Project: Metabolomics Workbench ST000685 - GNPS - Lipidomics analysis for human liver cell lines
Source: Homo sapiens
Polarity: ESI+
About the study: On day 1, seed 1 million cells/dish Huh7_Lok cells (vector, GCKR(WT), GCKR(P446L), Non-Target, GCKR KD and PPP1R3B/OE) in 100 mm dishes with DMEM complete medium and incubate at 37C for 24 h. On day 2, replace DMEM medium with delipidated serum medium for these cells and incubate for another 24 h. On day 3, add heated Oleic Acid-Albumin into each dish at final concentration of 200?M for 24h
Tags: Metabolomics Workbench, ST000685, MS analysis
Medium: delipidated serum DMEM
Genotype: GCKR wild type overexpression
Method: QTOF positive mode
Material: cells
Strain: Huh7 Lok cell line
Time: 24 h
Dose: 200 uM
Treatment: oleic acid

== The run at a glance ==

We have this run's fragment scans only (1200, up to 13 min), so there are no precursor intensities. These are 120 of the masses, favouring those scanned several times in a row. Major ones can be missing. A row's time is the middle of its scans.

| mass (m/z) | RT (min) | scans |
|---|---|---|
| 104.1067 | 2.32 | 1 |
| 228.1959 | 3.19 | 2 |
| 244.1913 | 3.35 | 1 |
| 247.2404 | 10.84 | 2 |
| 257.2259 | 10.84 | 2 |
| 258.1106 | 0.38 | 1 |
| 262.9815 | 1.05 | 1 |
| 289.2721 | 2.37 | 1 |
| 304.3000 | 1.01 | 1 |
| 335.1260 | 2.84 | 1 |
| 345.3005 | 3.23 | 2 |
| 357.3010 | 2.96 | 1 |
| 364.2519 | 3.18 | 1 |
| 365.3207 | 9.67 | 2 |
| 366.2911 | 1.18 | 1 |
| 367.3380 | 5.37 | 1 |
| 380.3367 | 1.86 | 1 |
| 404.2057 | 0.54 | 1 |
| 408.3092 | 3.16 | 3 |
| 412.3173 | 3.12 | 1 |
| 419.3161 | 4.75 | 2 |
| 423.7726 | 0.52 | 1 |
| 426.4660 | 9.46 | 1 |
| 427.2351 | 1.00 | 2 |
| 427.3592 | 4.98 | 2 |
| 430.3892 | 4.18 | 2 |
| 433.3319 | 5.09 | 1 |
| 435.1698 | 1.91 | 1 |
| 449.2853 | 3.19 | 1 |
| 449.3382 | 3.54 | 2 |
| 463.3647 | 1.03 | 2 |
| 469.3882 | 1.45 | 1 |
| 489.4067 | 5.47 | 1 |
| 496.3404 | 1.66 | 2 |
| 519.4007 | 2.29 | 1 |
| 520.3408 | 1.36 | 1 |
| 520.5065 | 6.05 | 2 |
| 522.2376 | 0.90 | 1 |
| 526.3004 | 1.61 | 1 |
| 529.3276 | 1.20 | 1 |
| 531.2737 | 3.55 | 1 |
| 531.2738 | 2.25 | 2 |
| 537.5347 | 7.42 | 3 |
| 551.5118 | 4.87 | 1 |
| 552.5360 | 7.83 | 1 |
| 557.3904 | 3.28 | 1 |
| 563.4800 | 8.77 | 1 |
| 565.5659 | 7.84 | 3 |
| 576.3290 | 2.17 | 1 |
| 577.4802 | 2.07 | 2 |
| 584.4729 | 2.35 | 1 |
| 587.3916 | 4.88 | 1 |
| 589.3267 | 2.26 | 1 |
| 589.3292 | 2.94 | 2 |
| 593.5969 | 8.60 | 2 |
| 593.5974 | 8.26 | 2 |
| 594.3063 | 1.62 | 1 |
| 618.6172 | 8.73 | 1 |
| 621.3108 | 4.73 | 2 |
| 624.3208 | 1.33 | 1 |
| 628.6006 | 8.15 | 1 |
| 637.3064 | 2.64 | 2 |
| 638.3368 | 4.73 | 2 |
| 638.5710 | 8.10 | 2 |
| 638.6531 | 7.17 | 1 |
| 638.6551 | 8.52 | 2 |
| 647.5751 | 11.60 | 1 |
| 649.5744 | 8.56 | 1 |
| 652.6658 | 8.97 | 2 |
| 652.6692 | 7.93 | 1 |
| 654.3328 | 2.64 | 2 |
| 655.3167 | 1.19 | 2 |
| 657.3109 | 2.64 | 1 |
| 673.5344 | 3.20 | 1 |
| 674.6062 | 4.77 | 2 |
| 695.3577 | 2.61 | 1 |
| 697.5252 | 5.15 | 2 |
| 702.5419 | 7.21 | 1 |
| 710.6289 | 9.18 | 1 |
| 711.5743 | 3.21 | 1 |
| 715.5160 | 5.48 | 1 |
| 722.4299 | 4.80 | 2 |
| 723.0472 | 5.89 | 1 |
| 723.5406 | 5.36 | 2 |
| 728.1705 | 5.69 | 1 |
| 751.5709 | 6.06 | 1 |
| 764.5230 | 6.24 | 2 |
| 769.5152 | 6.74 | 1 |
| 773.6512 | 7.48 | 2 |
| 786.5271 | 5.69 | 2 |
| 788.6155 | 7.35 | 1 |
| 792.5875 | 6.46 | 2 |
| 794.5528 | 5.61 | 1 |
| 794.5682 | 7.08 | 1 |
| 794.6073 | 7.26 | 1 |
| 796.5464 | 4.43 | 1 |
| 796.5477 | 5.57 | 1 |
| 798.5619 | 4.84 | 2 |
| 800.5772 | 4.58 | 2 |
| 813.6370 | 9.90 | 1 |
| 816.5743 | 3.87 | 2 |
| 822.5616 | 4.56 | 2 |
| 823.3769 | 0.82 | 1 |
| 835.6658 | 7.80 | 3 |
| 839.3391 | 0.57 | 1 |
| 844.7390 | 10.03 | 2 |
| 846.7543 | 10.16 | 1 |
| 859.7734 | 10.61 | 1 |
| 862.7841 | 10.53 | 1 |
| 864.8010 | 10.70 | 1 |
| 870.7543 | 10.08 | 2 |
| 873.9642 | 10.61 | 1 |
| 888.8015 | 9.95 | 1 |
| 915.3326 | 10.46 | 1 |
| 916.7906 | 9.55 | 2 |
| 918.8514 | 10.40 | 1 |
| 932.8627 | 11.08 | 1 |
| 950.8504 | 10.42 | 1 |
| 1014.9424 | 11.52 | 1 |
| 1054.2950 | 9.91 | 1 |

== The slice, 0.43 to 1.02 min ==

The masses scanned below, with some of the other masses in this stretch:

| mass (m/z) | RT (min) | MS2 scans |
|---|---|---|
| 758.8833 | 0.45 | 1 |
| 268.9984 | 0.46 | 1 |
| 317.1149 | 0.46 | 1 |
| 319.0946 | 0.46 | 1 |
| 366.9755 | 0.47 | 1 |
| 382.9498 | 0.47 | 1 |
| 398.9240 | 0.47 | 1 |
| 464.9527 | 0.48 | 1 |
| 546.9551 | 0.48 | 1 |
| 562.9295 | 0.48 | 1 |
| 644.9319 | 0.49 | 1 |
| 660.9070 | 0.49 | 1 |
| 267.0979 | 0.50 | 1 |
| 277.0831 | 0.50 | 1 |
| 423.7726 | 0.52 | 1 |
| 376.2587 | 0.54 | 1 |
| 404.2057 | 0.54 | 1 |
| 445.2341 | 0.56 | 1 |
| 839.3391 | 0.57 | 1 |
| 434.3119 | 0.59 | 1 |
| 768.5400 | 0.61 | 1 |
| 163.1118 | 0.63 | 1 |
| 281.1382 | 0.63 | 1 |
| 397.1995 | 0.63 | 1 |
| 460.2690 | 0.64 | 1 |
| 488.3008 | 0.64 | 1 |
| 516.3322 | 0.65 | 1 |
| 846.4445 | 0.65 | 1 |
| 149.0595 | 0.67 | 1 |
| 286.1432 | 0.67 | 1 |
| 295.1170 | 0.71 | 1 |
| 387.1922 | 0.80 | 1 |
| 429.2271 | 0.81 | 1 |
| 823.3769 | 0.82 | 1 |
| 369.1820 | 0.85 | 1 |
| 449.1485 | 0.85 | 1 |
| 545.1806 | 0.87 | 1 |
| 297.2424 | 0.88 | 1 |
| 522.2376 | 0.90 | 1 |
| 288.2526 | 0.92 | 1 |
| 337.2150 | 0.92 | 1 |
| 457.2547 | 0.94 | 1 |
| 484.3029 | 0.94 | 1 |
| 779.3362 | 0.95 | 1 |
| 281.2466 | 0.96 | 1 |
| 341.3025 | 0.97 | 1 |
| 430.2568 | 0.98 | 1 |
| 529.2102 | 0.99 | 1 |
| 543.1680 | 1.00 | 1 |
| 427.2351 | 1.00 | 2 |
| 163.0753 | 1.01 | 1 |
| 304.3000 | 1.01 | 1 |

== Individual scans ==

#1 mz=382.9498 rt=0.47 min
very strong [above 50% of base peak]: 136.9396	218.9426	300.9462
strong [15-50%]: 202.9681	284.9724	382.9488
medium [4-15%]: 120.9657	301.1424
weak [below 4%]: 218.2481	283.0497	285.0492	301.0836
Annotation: Likely inorganic or metal-containing ion. Estimated probability 0.80.

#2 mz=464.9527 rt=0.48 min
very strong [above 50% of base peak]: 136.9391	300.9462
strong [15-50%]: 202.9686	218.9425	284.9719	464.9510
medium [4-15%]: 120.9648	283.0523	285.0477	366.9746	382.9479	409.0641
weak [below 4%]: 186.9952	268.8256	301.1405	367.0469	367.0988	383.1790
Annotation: Likely inorganic or metal-containing ion. Estimated probability 0.80.

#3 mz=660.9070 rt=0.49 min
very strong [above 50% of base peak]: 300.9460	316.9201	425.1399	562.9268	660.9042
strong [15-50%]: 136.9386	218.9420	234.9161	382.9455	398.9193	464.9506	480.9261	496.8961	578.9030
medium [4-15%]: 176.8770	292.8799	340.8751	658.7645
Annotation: Likely inorganic or metal-containing ion. Estimated probability 0.80.

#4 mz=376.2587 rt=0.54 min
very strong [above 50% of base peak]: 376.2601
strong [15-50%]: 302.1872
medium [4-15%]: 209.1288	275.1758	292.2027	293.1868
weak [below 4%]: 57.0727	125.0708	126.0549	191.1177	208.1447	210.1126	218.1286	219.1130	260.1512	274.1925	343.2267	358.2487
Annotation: [M+H]+ of C21H33N3O3; best candidate, uncertain: CC(C)(C)C(=O)Nc1cc(NC(=O)C(C)(C)C)cc(NC(=O)C(C)(C)C)c1. Estimated probability 0.70. Likely class: Benzene and substituted derivatives.
Structure candidates for C21H33N3O3 [M+H]+, most likely first: CC(C)(C)C(=O)Nc1cc(NC(=O)C(C)(C)C)cc(NC(=O)C(C)(C)C)c1: 0.70; not listed: 0.30
Annotated peaks: 125.0708: C6H9N2O+; 126.0549: C6H8NO2+; 191.1177: C11H15N2O+ (loss of C10H19NO2); 208.1447: C11H18N3O+ (loss of C10H16O2); 209.1288: C11H17N2O2+ (loss of C10H17NO); 210.1126: C11H16NO3+ (loss of C10H18N2); 218.1286: C12H16N3O+ (loss of C9H18O2); 219.1130: C12H15N2O2+ (loss of C9H19NO); 275.1758: C16H23N2O2+ (loss of C5H11NO); 293.1868: C16H25N2O3+ (loss of C5H9N); 358.2487: C21H32N3O2+ (loss of H2O); 376.2601: C21H34N3O3+ (precursor)

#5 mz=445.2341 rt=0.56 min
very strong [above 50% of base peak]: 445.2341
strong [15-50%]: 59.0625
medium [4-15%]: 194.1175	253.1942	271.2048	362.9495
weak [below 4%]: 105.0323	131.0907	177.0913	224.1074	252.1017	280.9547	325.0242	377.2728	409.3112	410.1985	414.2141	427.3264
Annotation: The ion is C24H33N2O6+. Another ion of the same compound would help confirm this.

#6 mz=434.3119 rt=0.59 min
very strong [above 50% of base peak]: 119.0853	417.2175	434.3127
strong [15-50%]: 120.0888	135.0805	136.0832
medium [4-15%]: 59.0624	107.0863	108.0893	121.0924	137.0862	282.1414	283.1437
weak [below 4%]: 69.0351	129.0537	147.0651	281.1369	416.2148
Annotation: Low-mass fragments fit 135.0805 C9H11O+, 119.0853 C9H11+, 107.0863 C8H11+. No formula scored well. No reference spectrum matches.

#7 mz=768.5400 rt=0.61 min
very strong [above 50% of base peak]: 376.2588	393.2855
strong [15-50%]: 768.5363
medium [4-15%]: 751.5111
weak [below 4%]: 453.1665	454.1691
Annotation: Appears at about the same time as scan 4, and the two masses fit one molecule, C21H33N3O3, as [M+H]+ there and [2M+NH4]+ here. [2M+NH4]+ of C21H33N3O3; best candidate, uncertain: CC(C)(C)C(=O)Nc1cc(NC(=O)C(C)(C)C)cc(NC(=O)C(C)(C)C)c1. Another ion of the same compound would help confirm this. Estimated probability 0.57.
Annotated peaks: 376.2588: C21H34N3O3+; 393.2855: C21H37N4O3+; 751.5111: C42H67N6O6+ (loss of NH3); 768.5363: C42H70N7O6+ (precursor)

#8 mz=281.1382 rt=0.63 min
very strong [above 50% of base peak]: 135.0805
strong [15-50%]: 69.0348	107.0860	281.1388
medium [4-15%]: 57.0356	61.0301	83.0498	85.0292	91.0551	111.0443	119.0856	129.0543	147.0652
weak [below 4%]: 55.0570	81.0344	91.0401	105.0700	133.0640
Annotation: The ion is C15H21O5+. Estimated probability 0.99.
Annotated peaks: 83.0498: C5H7O+ (loss of C10H14O4); 85.0292: C4H5O2+ (loss of C11H16O3); 107.0860: C8H11+ (loss of C7H10O5); 111.0443: C6H7O2+ (loss of C9H14O3); 119.0856: C9H11+ (loss of C6H10O5); 129.0543: C6H9O3+ (loss of C9H12O2); 135.0805: C9H11O+ (loss of C6H10O4); 147.0652: C6H11O4+ (loss of C9H10O); 281.1388: C15H21O5+ (precursor)

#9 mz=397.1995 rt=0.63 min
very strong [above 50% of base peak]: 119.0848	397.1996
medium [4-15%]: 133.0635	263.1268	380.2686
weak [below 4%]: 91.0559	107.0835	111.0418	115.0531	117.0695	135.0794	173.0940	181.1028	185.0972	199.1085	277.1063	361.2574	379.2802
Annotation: The ion is C24H29O5+. Estimated probability 0.96.
Structure candidates for C24H30O6 [M+H-H2O]+, most likely first: Dimethyldibenzylidene sorbitol, Cc1ccc(C2OC3COC(c4ccc(C)c(C)c4)OC3C(C(O)CO)O2)cc1C: 0.21; Cc1ccc(C)c(C2OC3COC(c4cc(C)ccc4C)OC3C(C(O)CO)O2)c1: 0.07; not listed: 0.72
Annotated peaks: 119.0848: C9H11+; 133.0635: C9H9O+; 263.1268: C15H19O4+ (loss of C9H10O); 397.1996: C24H29O5+ (precursor)

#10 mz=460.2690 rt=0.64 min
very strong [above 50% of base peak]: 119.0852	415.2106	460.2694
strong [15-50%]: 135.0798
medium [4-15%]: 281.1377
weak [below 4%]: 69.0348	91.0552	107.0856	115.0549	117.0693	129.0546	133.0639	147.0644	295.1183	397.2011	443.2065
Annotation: Best ion formula, uncertain: C26H38NO6+. Estimated probability 0.59.
Annotated peaks: 119.0852: C9H11+; 135.0798: C9H11O+; 281.1377: C15H21O5+ (loss of C11H17NO); 415.2106: C24H31O6+ (loss of C2H7N); 460.2694: C26H38NO6+ (precursor)

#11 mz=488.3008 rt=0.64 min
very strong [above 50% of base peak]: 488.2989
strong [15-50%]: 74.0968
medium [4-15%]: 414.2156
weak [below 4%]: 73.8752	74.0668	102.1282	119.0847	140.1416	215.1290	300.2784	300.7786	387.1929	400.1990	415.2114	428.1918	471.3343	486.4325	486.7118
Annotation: Low-mass fragments fit 119.0847 C9H11+, 102.1282 C6H16N+, 74.0968 C4H12N+. No formula scored well. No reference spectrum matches.

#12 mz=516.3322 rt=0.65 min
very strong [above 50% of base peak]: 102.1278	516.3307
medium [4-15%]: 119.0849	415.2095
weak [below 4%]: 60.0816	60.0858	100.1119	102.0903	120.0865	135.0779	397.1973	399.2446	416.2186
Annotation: Tentative formulas, best first: C30H46NO6+ 0.63. Assuming C30H46NO6+: fragments: 415.2095 C24H31O6+, 119.0849 C9H11+, 102.1278 C6H16N+. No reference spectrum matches.

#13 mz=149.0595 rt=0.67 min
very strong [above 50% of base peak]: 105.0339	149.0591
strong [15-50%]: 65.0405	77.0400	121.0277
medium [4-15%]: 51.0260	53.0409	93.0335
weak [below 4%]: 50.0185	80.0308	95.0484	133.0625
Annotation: The ion is C9H9O2+. This scan alone may not settle the call. Estimated probability 0.97.
Structure candidates for C9H10O3 [M+H-H2O]+, most likely first: Ethyl salicylate, CCOC(=O)c1ccccc1O: 0.32; 2-Ethoxybenzoic acid, CCOc1ccccc1C(=O)O: 0.03; not listed: 0.65
Annotated peaks: 93.0335: C6H5O+ (loss of C3H4O); 105.0339: C7H5O+ (loss of C2H4O); 121.0277: C7H5O2+ (loss of C2H4); 149.0591: C9H9O2+ (precursor)

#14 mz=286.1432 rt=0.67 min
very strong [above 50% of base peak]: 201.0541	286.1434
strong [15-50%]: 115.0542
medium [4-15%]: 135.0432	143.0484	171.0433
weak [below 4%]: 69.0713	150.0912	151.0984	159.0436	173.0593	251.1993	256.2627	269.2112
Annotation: [M+H]+ of Piperine (C17H19NO3); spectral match. O=C(C=CC=Cc1ccc2c(c1)OCO2)N1CCCCC1.
Annotated peaks: 115.0542: C9H7+ (loss of C8H13NO3); 135.0432: C8H7O2+ (loss of C9H13NO); 143.0484: C10H7O+ (loss of C7H13NO2); 159.0436: C10H7O2+ (loss of C7H13NO); 171.0433: C11H7O2+ (loss of C6H13NO); 173.0593: C11H9O2+ from *C=CC=Cc1ccc2c(c1)OCO2; 201.0541: C12H9O3+ from *C(=O)C=CC=Cc1ccc2c(c1)OCO2; 286.1434: C17H20NO3+ (precursor)

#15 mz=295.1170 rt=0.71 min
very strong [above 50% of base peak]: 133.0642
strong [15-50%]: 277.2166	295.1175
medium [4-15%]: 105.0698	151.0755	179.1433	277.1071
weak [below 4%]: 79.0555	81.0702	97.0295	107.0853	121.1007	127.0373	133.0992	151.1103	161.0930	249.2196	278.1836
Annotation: Losses from the precursor: C6H10O5 to 133.0642. Tentative formulas, best first: C15H19O6+ 0.88. If right, neutral C15H18O6, [M+H]+. Assuming C15H19O6+: fragment formulas: 277.1071 C15H17O5+, 179.1433 C12H19O+, 151.0755 C9H11O2+, 133.0642 C9H9O+, 105.0698 C8H9+. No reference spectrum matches.

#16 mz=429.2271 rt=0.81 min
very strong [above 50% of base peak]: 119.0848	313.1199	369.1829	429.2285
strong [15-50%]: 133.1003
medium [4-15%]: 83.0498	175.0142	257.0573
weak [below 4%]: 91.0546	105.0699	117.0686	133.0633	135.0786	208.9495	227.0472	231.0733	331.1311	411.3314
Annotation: Likely formula C25H32O6 ([M+H]+, ion C25H33O6+). Estimated probability 0.72.
Structure candidates for C25H32O6 [M+H]+, most likely first: Cc1ccc(C2OC3COC(c4ccc(C(C)C)cc4)OC3C(C(O)CO)O2)cc1C: 0.12; Cc1ccc(C2OCC3OC(c4ccc(C(C)C)cc4)OC(C(O)CO)C3O2)cc1C: 0.06; not listed: 0.82
Annotated peaks: 83.0498: C5H7O+; 119.0848: C9H11+; 133.1003: C10H13+; 313.1199: C22H17O2+; 429.2285: C25H33O6+ (precursor)

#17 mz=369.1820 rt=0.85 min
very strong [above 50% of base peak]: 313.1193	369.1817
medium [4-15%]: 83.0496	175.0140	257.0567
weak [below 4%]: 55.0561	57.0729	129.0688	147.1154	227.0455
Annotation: Best ion formula, uncertain: C21H25N2O4+. Estimated probability 0.73.
Annotated peaks: 83.0496: C5H7O+; 257.0567: C13H9N2O4+ (loss of C8H16); 313.1193: C17H17N2O4+ (loss of C4H8); 369.1817: C21H25N2O4+ (precursor)

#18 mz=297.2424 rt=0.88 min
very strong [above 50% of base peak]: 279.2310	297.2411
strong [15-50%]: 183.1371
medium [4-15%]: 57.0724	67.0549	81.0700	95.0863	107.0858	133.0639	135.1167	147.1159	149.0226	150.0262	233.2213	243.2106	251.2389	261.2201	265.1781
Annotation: The ion is C18H33O3+. Estimated probability 1.00.
Annotated peaks: 67.0549: C5H7+; 81.0700: C6H9+; 95.0863: C7H11+; 107.0858: C8H11+ (loss of C10H22O3); 133.0639: C9H9O+; 135.1167: C10H15+ (loss of C8H18O3); 147.1159: C11H15+; 183.1371: C11H19O2+ (loss of C7H14O); 243.2106: C18H27+ (loss of 3 H2O); 261.2201: C18H29O+ (loss of 2 H2O); 279.2310: C18H31O2+ (loss of H2O); 297.2411: C18H33O3+ (precursor)

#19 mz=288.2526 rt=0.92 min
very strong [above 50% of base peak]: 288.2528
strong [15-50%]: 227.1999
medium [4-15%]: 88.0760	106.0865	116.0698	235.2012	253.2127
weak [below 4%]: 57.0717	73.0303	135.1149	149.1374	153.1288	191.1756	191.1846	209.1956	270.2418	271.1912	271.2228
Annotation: [M+H]+ of C16H33NO3; probably Lauryl diethanolamide, CCCCCCCCCCCC(=O)N(CCO)CCO or a near isomer. This scan alone may not settle the call. Estimated probability 0.75.
Annotated peaks: 88.0760: C4H10NO+; 106.0865: C4H12NO2+ (loss of C12H22O); 116.0698: C5H10NO2+ (loss of C11H24O); 227.1999: C14H27O2+ (loss of C2H7NO); 270.2418: C16H32NO2+ (loss of H2O); 288.2528: C16H34NO3+ (precursor)

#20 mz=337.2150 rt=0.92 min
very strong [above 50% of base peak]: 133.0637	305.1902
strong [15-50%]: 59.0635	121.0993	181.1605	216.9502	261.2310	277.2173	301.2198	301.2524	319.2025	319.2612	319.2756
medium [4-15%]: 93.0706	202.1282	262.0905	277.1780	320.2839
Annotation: Losses from the precursor: H2O to 319.2025. Low-mass fragments fit 93.0706 C7H9+. No formula scored well. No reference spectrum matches.

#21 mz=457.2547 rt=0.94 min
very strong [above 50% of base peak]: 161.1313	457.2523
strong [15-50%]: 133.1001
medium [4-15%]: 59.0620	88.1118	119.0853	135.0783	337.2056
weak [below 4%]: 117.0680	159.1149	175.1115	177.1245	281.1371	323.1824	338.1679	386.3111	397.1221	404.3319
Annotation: Low-mass fragments fit 161.1313 C12H17+, 133.1001 C10H13+, 119.0853 C9H11+, 88.1118 C5H14N+. No formula scored well. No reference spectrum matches.

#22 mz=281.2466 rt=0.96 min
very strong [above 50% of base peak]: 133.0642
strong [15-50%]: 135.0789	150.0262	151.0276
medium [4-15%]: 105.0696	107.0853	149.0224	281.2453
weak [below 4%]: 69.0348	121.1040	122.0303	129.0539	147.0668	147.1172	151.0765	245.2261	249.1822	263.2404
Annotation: Tentative formulas, best first: C18H33O2+ 0.12. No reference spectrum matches.

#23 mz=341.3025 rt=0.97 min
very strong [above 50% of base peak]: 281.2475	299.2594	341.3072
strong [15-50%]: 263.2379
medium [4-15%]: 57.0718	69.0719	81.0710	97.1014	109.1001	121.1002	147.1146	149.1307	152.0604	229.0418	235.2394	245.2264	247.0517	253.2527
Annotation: Low-mass fragments fit 121.1002 C9H13+, 109.1001 C8H13+, 97.1014 C7H13+. No formula scored well. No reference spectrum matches.

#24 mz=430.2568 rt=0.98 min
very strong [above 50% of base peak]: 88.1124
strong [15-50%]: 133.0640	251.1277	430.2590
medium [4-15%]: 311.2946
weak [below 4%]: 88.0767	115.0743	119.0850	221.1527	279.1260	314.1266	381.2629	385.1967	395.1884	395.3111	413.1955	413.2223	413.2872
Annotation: Low-mass fragments fit 88.1124 C5H14N+. Tentative formulas, best first: C25H36NO5+ 0.16. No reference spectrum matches.

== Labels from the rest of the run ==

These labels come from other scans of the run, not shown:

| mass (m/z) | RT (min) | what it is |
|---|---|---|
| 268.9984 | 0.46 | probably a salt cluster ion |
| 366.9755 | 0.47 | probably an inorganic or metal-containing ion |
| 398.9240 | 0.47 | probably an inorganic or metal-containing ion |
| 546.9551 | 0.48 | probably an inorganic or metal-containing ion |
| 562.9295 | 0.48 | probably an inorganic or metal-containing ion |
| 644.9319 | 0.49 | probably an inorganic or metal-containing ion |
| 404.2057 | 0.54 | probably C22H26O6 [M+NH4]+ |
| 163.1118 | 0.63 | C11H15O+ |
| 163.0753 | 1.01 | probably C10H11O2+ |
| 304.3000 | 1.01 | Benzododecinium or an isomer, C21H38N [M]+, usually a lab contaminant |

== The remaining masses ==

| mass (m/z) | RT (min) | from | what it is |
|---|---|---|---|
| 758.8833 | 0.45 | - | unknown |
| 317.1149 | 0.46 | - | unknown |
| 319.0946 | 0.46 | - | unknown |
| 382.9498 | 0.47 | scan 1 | probably an inorganic or metal-containing ion |
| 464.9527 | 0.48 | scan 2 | probably an inorganic or metal-containing ion |
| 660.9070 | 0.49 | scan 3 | probably an inorganic or metal-containing ion |
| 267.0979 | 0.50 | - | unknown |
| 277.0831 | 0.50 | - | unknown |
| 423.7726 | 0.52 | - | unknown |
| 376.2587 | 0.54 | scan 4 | tentatively CC(C)(C)C(=O)Nc1cc(NC(=O)C(C)(C)C)cc(NC(=O)C(C)(C)C)c1, C21H33N3O3 [M+H]+, usually a lab contaminant |
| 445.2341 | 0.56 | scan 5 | probably C24H33N2O6+ |
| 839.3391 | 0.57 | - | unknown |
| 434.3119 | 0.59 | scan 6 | unknown |
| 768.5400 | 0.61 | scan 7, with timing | probably [2M+NH4]+ of the molecule that gives 376.2587 (C21H33N3O3), usually a lab contaminant |
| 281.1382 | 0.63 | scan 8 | C15H21O5+ |
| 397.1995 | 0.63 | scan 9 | C24H29O5+ |
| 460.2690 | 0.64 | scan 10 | tentatively C26H38NO6+ |
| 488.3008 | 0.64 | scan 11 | unknown |
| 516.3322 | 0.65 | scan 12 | unknown |
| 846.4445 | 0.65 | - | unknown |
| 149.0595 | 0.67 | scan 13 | probably C9H9O2+ |
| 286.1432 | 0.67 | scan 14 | putatively Piperine, C17H19NO3 [M+H]+ |
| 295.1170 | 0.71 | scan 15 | unknown |
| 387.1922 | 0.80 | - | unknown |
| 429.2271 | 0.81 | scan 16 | probably C25H32O6 [M+H]+ |
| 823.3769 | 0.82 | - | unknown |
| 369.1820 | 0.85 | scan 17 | tentatively C21H25N2O4+ |
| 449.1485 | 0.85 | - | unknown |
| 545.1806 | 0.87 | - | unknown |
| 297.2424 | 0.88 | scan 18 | C18H33O3+ |
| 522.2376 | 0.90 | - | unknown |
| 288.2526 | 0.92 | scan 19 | likely Lauryl diethanolamide or an isomer, C16H33NO3 [M+H]+, usually a lab contaminant |
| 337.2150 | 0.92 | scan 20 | unknown |
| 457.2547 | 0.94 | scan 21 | unknown |
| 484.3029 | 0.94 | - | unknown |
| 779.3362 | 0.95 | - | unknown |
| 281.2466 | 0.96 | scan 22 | unknown |
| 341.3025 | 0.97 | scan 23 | unknown |
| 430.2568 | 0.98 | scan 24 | unknown |
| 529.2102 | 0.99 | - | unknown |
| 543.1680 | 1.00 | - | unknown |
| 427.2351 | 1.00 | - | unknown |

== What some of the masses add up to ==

- At 0.54 min, 2 masses probably come from one molecule, tentatively CC(C)(C)C(=O)Nc1cc(NC(=O)C(C)(C)C)cc(NC(=O)C(C)(C)C)c1 (C21H33N3O3), usually a lab contaminant: 376.2587 [M+H]+ and 768.5400 [2M+NH4]+.